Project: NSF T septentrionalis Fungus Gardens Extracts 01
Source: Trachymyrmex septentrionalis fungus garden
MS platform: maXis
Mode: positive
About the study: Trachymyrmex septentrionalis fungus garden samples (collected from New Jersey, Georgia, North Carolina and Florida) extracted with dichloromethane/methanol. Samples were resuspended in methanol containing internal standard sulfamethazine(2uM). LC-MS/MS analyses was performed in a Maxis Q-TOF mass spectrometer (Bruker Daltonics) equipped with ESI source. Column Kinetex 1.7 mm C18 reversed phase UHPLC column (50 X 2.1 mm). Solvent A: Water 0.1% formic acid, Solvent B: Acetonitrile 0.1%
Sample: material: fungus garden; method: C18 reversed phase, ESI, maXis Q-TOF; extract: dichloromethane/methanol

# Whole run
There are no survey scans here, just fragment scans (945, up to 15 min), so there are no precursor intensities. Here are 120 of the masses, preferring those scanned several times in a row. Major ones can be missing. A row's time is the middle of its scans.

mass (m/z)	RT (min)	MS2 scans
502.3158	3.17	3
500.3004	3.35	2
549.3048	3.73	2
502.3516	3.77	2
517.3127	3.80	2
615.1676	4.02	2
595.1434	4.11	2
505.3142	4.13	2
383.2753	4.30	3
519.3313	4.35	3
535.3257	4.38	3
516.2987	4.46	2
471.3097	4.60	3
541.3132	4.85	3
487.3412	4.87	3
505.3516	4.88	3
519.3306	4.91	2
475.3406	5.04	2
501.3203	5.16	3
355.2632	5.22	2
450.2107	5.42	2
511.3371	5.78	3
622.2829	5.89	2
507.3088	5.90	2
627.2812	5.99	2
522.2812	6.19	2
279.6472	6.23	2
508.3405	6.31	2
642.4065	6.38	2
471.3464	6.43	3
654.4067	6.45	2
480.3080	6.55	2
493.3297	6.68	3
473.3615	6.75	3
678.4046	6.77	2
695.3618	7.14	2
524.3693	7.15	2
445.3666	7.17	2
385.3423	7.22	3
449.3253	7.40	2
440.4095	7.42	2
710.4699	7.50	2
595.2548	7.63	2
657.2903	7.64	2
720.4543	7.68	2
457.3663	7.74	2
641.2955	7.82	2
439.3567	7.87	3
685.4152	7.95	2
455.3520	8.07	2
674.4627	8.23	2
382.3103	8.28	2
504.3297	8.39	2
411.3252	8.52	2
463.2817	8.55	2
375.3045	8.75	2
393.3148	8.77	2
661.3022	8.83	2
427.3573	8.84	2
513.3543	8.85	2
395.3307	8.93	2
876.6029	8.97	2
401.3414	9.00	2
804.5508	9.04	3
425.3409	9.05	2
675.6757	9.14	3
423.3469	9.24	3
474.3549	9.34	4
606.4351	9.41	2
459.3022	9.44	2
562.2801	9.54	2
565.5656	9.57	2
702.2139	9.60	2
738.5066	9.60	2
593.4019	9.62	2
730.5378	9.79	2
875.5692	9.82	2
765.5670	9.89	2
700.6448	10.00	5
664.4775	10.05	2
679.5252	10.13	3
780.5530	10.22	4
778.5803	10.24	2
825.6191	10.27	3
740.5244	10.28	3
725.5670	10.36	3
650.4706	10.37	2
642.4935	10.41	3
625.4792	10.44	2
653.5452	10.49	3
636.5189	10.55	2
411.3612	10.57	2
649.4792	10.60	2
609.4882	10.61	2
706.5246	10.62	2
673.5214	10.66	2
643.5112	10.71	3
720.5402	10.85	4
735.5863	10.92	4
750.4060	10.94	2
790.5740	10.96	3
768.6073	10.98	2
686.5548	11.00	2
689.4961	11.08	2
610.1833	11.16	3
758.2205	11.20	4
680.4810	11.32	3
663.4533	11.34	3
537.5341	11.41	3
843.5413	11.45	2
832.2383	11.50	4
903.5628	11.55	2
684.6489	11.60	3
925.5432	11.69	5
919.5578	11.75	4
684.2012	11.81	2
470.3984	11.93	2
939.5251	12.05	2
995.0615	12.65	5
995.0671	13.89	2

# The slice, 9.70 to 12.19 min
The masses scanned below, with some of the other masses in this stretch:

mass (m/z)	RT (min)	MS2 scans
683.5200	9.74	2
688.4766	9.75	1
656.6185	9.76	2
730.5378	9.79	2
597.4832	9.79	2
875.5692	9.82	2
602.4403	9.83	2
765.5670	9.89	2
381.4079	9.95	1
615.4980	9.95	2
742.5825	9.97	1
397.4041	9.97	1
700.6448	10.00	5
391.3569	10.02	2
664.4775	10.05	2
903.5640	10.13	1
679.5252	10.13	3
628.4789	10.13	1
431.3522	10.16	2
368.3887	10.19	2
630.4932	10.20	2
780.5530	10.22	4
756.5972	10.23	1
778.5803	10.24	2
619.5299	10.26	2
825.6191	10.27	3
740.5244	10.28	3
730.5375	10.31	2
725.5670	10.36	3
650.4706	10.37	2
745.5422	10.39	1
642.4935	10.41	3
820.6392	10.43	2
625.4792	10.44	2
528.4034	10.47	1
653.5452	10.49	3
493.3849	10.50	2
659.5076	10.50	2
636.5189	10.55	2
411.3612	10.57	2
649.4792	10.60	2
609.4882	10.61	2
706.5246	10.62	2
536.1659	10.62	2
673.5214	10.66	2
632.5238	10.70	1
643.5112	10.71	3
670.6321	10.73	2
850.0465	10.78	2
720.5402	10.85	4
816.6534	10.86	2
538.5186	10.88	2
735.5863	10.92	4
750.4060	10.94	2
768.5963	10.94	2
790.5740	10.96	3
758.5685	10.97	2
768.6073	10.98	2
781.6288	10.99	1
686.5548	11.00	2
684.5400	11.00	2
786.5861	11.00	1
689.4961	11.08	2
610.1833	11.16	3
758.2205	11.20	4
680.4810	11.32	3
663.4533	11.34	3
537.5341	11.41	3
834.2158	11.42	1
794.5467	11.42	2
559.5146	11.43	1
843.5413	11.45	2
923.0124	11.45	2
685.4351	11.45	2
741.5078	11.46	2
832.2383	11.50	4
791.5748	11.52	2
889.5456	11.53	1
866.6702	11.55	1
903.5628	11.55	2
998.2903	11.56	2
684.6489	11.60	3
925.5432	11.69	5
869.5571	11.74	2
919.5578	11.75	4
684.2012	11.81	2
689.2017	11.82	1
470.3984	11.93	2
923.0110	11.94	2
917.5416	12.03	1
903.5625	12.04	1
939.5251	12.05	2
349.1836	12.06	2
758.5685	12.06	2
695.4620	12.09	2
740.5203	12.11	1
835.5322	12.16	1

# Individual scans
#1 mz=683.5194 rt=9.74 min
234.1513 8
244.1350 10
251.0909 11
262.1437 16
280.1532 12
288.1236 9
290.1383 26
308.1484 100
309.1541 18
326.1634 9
Ion formula probably C38H71N2O8+. This ion alone may not settle the call.
Peak formulas, by exact mass: 251.0909 C13H15O5+; 262.1437 C15H20NO3+; 280.1532 C15H22NO4+; 288.1236 C16H18NO4+; 290.1383 C16H20NO4+; 308.1484 C16H22NO5+

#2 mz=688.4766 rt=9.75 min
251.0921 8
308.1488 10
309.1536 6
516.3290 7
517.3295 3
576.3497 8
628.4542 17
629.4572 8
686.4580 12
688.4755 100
Ion formula probably C38H67NNaO8+. This scan alone may not settle the call.
Peak formulas, by exact mass: 251.0921 C13H15O5+; 308.1488 C16H22NO5+; 309.1536 C13H25O8+; 516.3290 C28H47NNaO6+; 576.3497 C30H51NNaO8+; 628.4542 C36H63NNaO6+ (loss of C2H4O2); 688.4755 C38H67NNaO8+ precursor

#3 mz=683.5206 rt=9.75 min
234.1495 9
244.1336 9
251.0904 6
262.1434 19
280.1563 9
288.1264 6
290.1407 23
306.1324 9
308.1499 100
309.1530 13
Ion formula probably C38H71N2O8+. This ion alone may not settle the call.
Peak formulas, by exact mass: 234.1495 C14H20NO2+; 244.1336 C15H18NO2+; 251.0904 C13H15O5+; 262.1434 C15H20NO3+; 290.1407 C19H18N2O+•; 306.1324 C16H20NO5+; 308.1499 C16H22NO5+

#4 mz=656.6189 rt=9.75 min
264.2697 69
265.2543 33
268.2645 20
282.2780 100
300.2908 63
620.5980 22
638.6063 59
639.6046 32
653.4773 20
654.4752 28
C40H82NO5+; most likely C40H81NO5 as [M+H]+. No structure assigned.

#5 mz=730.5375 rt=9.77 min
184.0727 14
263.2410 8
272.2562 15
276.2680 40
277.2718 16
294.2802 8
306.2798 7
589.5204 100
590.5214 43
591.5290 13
The ion is C40H77NO8P+. Class: Glycerophospholipids.
Peak formulas, by exact mass: 184.0727 C5H15NO4P+; 276.2680 C19H34N+; 294.2802 C19H36NO+; 306.2798 C20H36NO+; 589.5204 C38H69O4+

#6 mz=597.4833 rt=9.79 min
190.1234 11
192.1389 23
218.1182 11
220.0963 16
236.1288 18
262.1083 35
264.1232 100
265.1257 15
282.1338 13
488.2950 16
Ion formula probably C34H65N2O6+. This ion alone may not settle the call.
Peak formulas, by exact mass: 190.1234 C12H16NO+; 192.1389 C12H18NO+; 218.1182 C13H16NO2+; 220.0963 C12H14NO3+; 236.1288 C13H18NO3+; 262.1083 C14H16NO4+; 264.1232 C14H18NO4+; 282.1338 C14H20NO5+

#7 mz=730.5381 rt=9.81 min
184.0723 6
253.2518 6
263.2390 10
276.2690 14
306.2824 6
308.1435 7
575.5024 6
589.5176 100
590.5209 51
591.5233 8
The ion is C40H77NO8P+. Class: Glycerophospholipids.
Peak formulas, by exact mass: 184.0723 C5H15NO4P+; 253.2518 C17H33O+; 276.2690 C19H34N+; 575.5024 C37H67O4+; 589.5176 C38H69O4+

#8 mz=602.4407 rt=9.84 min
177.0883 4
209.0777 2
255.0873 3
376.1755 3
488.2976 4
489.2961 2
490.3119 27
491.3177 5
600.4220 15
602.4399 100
Ion formula probably C34H61NNaO6+. This scan alone may not settle the call.
Peak formulas, by exact mass: 177.0883 C9H14NaO2+; 209.0777 C9H14NaO4+; 488.2976 C26H43NNaO6+; 490.3119 C26H45NNaO6+; 602.4399 C34H61NNaO6+ precursor

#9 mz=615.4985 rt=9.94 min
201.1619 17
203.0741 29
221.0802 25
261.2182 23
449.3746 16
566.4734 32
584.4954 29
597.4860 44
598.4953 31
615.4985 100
The ion is C39H67O5+.

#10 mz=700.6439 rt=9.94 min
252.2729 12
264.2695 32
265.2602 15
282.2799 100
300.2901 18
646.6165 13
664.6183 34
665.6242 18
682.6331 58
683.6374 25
The ion is C42H86NO6+. This scan alone may not settle the call.
Peak formulas, by exact mass: 264.2695 C18H34N+; 282.2799 C18H36NO+; 300.2901 C18H38NO2+; 682.6331 C42H84NO5+ (loss of H2O)

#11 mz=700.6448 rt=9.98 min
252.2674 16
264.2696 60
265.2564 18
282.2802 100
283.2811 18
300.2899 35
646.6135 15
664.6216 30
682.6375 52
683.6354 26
C42H86NO6+; most likely C42H85NO6 as [M+H]+. No structure assigned.
Peak formulas, by exact mass: 252.2674 C17H34N+; 264.2696 C18H34N+; 282.2802 C18H36NO+; 300.2899 C18H38NO2+; 646.6135 C42H80NO3+ (loss of 3 H2O); 664.6216 C42H82NO4+ (loss of 2 H2O)

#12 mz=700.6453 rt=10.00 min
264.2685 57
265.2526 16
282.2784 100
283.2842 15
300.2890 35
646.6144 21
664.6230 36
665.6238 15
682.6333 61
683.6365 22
C42H86NO6+; most likely C42H85NO6 as [M+H]+. No structure assigned. Class: Sphingolipids.
Peak formulas, by exact mass: 264.2685 C18H34N+; 265.2526 C18H33O+; 282.2784 C18H36NO+; 300.2890 C18H38NO2+; 646.6144 C42H80NO3+ (loss of 3 H2O); 664.6230 C42H82NO4+ (loss of 2 H2O); 682.6333 C42H84NO5+ (loss of H2O)

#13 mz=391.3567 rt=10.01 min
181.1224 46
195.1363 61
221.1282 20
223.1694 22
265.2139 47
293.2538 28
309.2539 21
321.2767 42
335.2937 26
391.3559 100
Ion formula probably C26H47O2+. This scan alone may not settle the call.

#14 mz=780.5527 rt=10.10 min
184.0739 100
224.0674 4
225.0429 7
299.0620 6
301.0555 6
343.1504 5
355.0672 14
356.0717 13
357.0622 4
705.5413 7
Level 3: PC 36:5 | C44H78NO8P | [M+H]+. Only the total of carbons and double bonds is known.
Peak formulas, by exact mass: 184.0739 C5H15NO4P+; 224.0674 C7H15NO5P+; 343.1504 C13H28O8P+

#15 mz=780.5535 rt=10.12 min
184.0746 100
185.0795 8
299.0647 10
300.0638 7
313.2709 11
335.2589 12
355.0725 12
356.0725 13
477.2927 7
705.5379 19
Probably PC 36:5, C44H78NO8P, as [M+H]+.
Peak formulas, by exact mass: 335.2589 C21H35O3+

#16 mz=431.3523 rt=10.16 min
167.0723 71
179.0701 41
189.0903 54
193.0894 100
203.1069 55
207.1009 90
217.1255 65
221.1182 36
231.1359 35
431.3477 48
The ion is C28H47O3+. This scan alone may not settle the call. Some main peaks are unassigned, so the spectrum may be mixed.

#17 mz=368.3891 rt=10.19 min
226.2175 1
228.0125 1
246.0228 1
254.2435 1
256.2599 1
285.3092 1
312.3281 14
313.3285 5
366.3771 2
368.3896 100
The ion is C24H50NO+. This scan alone may not settle the call.

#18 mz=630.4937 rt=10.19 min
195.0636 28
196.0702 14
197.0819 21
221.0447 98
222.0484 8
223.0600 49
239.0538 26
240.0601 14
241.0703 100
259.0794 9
Ion formula probably C35H68NO8+. This scan alone may not settle the call.
Peak formulas, by exact mass: 221.0447 C11H9O5+; 223.0600 C11H11O5+; 239.0538 C11H11O6+; 241.0703 C11H13O6+

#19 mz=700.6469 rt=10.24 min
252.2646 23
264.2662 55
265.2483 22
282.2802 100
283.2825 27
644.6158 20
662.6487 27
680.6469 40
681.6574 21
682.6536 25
The ion is C42H86NO6+. This scan alone may not settle the call. Some main peaks are unassigned, so the spectrum may be mixed.

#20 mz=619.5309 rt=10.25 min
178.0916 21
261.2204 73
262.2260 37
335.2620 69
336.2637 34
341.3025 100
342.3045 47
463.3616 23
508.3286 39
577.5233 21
The ion is C39H71O5+. This scan alone may not settle the call. Some main peaks are unassigned, so the spectrum may be mixed.

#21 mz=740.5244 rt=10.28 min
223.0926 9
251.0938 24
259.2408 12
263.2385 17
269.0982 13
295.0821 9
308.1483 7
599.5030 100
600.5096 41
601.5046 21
Level 3: PE 36:4 | C41H74NO8P | [M+H]+. Only the total of carbons and double bonds is known.
Peak formulas, by exact mass: 251.0938 C16H13NO2+•; 259.2408 C19H31+; 308.1483 C16H22NO5+; 599.5030 C39H67O4+; 600.5096 C35H71NO4P+

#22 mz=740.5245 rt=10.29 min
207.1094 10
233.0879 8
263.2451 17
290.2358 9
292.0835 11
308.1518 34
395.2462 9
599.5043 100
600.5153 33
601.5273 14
[M+H]+ of PE 36:4, C41H74NO8P (rule-based lipid annotation).
Peak formulas, by exact mass: 308.1518 C17H25O3P+•; 599.5043 C39H67O4+

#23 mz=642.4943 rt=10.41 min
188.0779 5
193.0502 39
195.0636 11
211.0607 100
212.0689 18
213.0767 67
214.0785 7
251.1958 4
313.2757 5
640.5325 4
C36H68NO8+; most likely C36H64O8 as [M+NH4]+. No structure assigned. This ion alone may not settle the call.
Peak formulas, by exact mass: 193.0502 C10H9O4+; 211.0607 C10H11O5+

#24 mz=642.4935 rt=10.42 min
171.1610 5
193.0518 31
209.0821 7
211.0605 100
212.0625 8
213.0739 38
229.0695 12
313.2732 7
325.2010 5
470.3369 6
Ion formula probably C36H68NO8+. This ion alone may not settle the call.
Peak formulas, by exact mass: 193.0518 C13H7NO+•; 211.0605 C10H11O5+; 229.0695 C10H13O6+; 313.2732 C19H37O3+; 325.2010 C18H29O5+

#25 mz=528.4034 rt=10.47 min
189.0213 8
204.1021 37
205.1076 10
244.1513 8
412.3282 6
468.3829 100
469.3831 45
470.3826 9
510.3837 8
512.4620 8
Ion formula probably C33H54NO4+.
Peak formulas, by exact mass: 204.1021 C12H14NO2+; 468.3829 C31H50NO2+ (loss of C2H4O2)

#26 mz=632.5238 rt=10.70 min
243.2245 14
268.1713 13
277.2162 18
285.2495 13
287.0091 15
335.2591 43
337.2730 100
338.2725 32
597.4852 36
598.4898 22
Lipid: DG 18:2_18:3 (C39H66O5, [M+NH4]+).
Peak formulas, by exact mass: 277.2162 C18H29O2+; 335.2591 C21H35O3+; 337.2730 C21H37O3+; 597.4852 C39H65O4+ (loss of H2O + NH3)

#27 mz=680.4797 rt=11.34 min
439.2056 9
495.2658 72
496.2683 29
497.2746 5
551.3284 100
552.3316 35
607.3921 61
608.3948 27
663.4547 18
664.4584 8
Likely Tris(2,4-di-tert-butylphenyl)phosphate, CC(C)(C)c1ccc(OP(=O)(Oc2ccc(C(C)(C)C)cc2C(C)(C)C)Oc2ccc(C(C)(C)C)cc2C(C)(C)C)c(C(C)(C)C)c1 (C42H63O4P, [M+NH4]+). Class: Organic phosphoric acids and derivatives.
Peak formulas, by exact mass: 495.2658 C30H40O4P+; 551.3284 C34H48O4P+; 607.3921 C38H56O4P+ (loss of C4H11N); 663.4547 C42H64O4P+ (loss of NH3)
Structure candidates for C42H63O4P [M+NH4]+, most likely first: Tris(2,4-di-tert-butylphenyl)phosphate, CC(C)(C)c1ccc(OP(=O)(Oc2ccc(C(C)(C)C)cc2C(C)(C)C)Oc2ccc(C(C)(C)C)cc2C(C)(C)C)c(C(C)(C)C)c1 (80%); none of these (20%)

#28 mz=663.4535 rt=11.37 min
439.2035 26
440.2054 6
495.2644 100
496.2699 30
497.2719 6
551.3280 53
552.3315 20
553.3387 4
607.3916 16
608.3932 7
Elutes with scan 27, and together they fit one molecule, C42H63O4P, as [M+NH4]+ there and [M+H]+ here. C42H63O4P, seen as [M+H]+. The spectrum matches Tris(2,4-di-tert-butylphenyl)phosphate, CC(C)(C)c1ccc(OP(=O)(Oc2ccc(C(C)(C)C)cc2C(C)(C)C)Oc2ccc(C(C)(C)C)cc2C(C)(C)C)c(C(C)(C)C)c1 (MSI level 2). Class: Organic acids and derivatives > Organic phosphoric acids and derivatives.
Peak formulas, by exact mass: 439.2035 C26H32O4P+; 495.2644 C30H40O4P+; 551.3280 C34H48O4P+; 607.3916 C38H56O4P+ (loss of C4H8)

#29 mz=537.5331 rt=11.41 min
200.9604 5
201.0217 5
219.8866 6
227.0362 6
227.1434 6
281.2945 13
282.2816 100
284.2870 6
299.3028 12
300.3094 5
The ion is C34H69N2O2+. This scan alone may not settle the call.

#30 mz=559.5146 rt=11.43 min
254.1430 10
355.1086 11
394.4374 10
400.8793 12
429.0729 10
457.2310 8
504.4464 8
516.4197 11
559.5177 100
The ion is C34H68N2NaO2+. This ion alone may not settle the call.

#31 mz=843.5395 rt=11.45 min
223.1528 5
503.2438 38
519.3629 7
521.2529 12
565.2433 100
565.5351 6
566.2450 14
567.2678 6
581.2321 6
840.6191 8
Ion formula probably C53H71N4O5+. Class: Tetrapyrroles and derivatives.
Peak formulas, by exact mass: 503.2438 C32H31N4O2+; 519.3629 C38H47O+; 521.2529 C32H33N4O3+; 565.2433 C33H33N4O5+
Structure candidates for C53H70N4O5 [M+H]+, most likely first: C=CC1=C(C)c2cc3[nH]c(c4c5[nH]c(cc6nc(cc1n2)C(C)=C6CC)c(C)c5C(=O)OC4=O)C(CCC(=O)OCC=C(C)CCCC(C)CCCC(C)CCCC(C)C)C3C (32%); none of these (68%)

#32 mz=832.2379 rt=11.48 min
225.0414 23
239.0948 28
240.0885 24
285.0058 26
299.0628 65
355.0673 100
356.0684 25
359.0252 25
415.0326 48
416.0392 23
Reads as siloxane background ion. This scan alone may not settle the call.

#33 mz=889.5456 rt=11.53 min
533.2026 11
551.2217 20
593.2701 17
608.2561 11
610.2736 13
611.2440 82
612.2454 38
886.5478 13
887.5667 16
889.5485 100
Ion formula probably C54H73N4O7+. This scan alone may not settle the call.

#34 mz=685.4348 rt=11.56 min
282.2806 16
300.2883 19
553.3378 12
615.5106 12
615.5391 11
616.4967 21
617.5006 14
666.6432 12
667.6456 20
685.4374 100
Ion formula probably C42H63NaO4P+. This ion alone may not settle the call. Some main peaks are unassigned, so the spectrum may be mixed.

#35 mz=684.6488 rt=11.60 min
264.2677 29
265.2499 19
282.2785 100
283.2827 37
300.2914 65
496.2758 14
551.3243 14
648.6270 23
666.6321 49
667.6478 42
A weak lead: Cer 42:0;O4, C42H85NO5, [M+H]+.

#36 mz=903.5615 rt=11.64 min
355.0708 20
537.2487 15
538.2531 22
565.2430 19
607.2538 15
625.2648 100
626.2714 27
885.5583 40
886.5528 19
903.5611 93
The ion is C55H75N4O7+. This scan alone may not settle the call.
Peak formulas, by exact mass: 355.0708 C21H11N2O4+; 537.2487 C32H33N4O4+; 538.2531 C29H36N3O7+; 565.2430 C33H33N4O5+; 607.2538 C35H35N4O6+; 625.2648 C35H37N4O7+; 626.2714 C35H38N4O7+•; 903.5611 C55H75N4O7+ precursor

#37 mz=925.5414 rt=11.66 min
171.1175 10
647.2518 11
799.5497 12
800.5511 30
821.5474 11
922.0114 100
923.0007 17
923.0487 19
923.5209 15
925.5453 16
Ion formula probably C55H74N4NaO7+. This scan alone may not settle the call. Some main peaks are unassigned, so the spectrum may be mixed.

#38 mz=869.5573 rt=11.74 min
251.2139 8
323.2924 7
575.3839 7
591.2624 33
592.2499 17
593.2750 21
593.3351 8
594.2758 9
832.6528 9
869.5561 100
Ion formula probably C55H73N4O5+.
Peak formulas, by exact mass: 575.3839 C36H51N2O4+; 591.2624 C35H35N4O5+; 593.2750 C35H37N4O5+; 593.3351 C38H45N2O4+; 869.5561 C55H73N4O5+ precursor

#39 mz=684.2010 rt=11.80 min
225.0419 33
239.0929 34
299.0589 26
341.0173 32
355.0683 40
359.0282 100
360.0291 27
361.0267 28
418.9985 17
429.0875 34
Reads as siloxane background ion.

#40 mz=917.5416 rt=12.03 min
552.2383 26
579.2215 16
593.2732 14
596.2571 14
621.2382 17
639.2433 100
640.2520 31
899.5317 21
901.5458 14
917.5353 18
Ion formula probably C55H73N4O8+.
Peak formulas, by exact mass: 552.2383 C34H34NO6+; 579.2215 C33H31N4O6+; 596.2571 C40H36O5+•; 639.2433 C35H35N4O8+; 640.2520 C35H36N4O8+•; 899.5317 C55H71N4O7+ (loss of H2O); 917.5353 C55H73N4O8+ precursor

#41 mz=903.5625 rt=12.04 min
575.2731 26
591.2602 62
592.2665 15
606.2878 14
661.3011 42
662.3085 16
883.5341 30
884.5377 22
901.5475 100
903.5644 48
C55H75N4O7+; most likely C55H74N4O7 as [M+H]+. No structure assigned. This scan alone may not settle the call.
Peak formulas, by exact mass: 575.2731 C33H39N2O7+; 591.2602 C35H35N4O5+; 661.3011 C39H41N4O6+; 662.3085 C41H44NO7+; 903.5644 C55H75N4O7+ precursor

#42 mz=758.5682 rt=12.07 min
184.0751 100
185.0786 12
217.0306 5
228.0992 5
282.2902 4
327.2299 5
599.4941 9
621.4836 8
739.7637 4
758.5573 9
C42H81NO8P+; most likely C42H80NO8P as [M+H]+. No structure assigned. Class: Glycerophospholipids.
Peak formulas, by exact mass: 184.0751 C12H10NO+; 228.0992 C7H19NO5P+; 327.2299 C15H36O5P+; 621.4836 C34H70O7P+

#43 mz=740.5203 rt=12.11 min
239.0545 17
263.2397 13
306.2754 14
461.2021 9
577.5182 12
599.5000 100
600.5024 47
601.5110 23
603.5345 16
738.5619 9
The ion is C41H75NO8P+. Class: Glycerophospholipids.
Peak formulas, by exact mass: 577.5182 C37H69O4+; 599.5000 C39H67O4+; 603.5345 C39H71O4+

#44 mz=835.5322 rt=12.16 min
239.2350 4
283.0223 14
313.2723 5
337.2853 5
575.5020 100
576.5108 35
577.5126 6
[M+H]+ of PI 34:2, C43H79O13P.
Peak formulas, by exact mass: 313.2723 C19H37O3+; 337.2853 C18H42O3P+; 575.5020 C37H67O4+; 576.5108 C37H68O4+•

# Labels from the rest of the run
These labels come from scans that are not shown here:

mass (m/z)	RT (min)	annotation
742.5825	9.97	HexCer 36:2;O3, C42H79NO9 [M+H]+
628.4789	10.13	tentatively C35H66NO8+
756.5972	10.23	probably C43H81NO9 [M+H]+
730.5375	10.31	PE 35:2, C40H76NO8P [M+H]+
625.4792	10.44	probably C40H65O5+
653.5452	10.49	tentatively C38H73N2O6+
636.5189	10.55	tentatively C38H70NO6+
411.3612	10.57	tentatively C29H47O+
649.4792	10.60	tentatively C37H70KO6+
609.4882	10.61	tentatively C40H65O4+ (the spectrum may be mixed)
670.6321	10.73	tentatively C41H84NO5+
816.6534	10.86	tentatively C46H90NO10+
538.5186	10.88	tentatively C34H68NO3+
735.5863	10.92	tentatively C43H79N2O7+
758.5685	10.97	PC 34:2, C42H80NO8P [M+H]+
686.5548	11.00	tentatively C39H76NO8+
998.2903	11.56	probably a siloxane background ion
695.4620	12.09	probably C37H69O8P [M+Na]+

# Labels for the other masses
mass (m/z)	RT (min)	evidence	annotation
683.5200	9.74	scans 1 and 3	tentatively C38H71N2O8+
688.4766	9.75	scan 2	tentatively C38H67NNaO8+
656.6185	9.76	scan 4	probably C40H81NO5 [M+H]+
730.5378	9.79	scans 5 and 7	C40H77NO8P+
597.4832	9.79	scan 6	tentatively C34H65N2O6+
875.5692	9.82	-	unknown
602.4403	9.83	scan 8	tentatively C34H61NNaO6+
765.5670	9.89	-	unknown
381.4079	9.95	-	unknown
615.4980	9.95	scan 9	probably C39H67O5+
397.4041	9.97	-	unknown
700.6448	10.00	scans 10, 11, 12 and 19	probably C42H85NO6 [M+H]+
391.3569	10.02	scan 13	tentatively C26H47O2+
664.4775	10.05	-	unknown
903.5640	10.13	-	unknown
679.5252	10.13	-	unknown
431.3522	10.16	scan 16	probably C28H47O3+ (the spectrum may be mixed)
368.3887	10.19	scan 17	probably C24H50NO+
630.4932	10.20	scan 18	tentatively C35H68NO8+
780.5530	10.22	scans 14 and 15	PC 36:5, C44H78NO8P [M+H]+
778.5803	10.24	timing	probably [M+Na]+ of the molecule that gives 756.5972 (C43H81NO9)
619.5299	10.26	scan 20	probably C39H71O5+ (the spectrum may be mixed)
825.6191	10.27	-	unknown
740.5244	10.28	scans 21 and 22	PE 36:4, C41H74NO8P [M+H]+
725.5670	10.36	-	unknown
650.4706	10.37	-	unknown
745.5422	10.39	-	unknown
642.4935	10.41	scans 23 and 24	probably C36H64O8 [M+NH4]+
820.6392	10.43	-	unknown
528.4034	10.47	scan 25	tentatively C33H54NO4+
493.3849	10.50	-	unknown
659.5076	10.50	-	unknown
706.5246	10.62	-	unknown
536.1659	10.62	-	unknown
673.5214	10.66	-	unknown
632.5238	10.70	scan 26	DG 18:2_18:3, C39H66O5 [M+NH4]+
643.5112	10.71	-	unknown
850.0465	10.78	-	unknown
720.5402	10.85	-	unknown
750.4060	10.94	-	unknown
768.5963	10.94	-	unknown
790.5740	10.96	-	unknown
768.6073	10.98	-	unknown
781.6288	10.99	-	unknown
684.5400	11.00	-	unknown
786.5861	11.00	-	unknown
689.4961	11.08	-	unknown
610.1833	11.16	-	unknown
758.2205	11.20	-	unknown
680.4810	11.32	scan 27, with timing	probably [M+NH4]+ of the molecule that gives 663.4533 (putatively Tris(2,4-di-tert-butylphenyl)phosphate), usually a lab contaminant
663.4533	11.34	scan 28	putatively Tris(2,4-di-tert-butylphenyl)phosphate, C42H63O4P [M+H]+, usually a lab contaminant
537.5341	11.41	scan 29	probably C34H69N2O2+
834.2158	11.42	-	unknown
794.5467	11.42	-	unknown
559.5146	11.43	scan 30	probably C34H68N2NaO2+
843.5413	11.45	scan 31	tentatively C53H71N4O5+
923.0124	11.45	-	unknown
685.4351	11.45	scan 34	tentatively C42H63NaO4P+ (the spectrum may be mixed)
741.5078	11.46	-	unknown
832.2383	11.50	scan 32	probably a siloxane background ion
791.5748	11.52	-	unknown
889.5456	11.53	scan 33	tentatively C54H73N4O7+
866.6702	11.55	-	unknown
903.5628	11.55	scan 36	probably C55H75N4O7+
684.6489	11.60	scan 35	tentatively Cer 42:0;O4, C42H85NO5 [M+H]+
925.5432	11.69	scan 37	tentatively C55H74N4NaO7+ (the spectrum may be mixed)
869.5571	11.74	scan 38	tentatively C55H73N4O5+
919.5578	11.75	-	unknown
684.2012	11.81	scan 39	probably a siloxane background ion
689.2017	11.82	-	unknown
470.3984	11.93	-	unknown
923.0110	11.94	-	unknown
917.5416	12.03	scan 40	tentatively C55H73N4O8+
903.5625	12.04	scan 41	probably C55H74N4O7 [M+H]+
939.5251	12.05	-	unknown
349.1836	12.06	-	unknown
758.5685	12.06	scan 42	probably C42H80NO8P [M+H]+
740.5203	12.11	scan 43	C41H75NO8P+
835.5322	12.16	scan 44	PI 34:2, C43H79O13P [M+H]+

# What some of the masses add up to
- At 10.23 min, 2 masses probably come from one molecule, C43H81NO9: 756.5972 [M+H]+ and 778.5803 [M+Na]+.
- At 11.34 min, 2 masses probably come from one molecule, putatively Tris(2,4-di-tert-butylphenyl)phosphate (C42H63O4P), usually a lab contaminant: 663.4533 [M+H]+ and 680.4810 [M+NH4]+.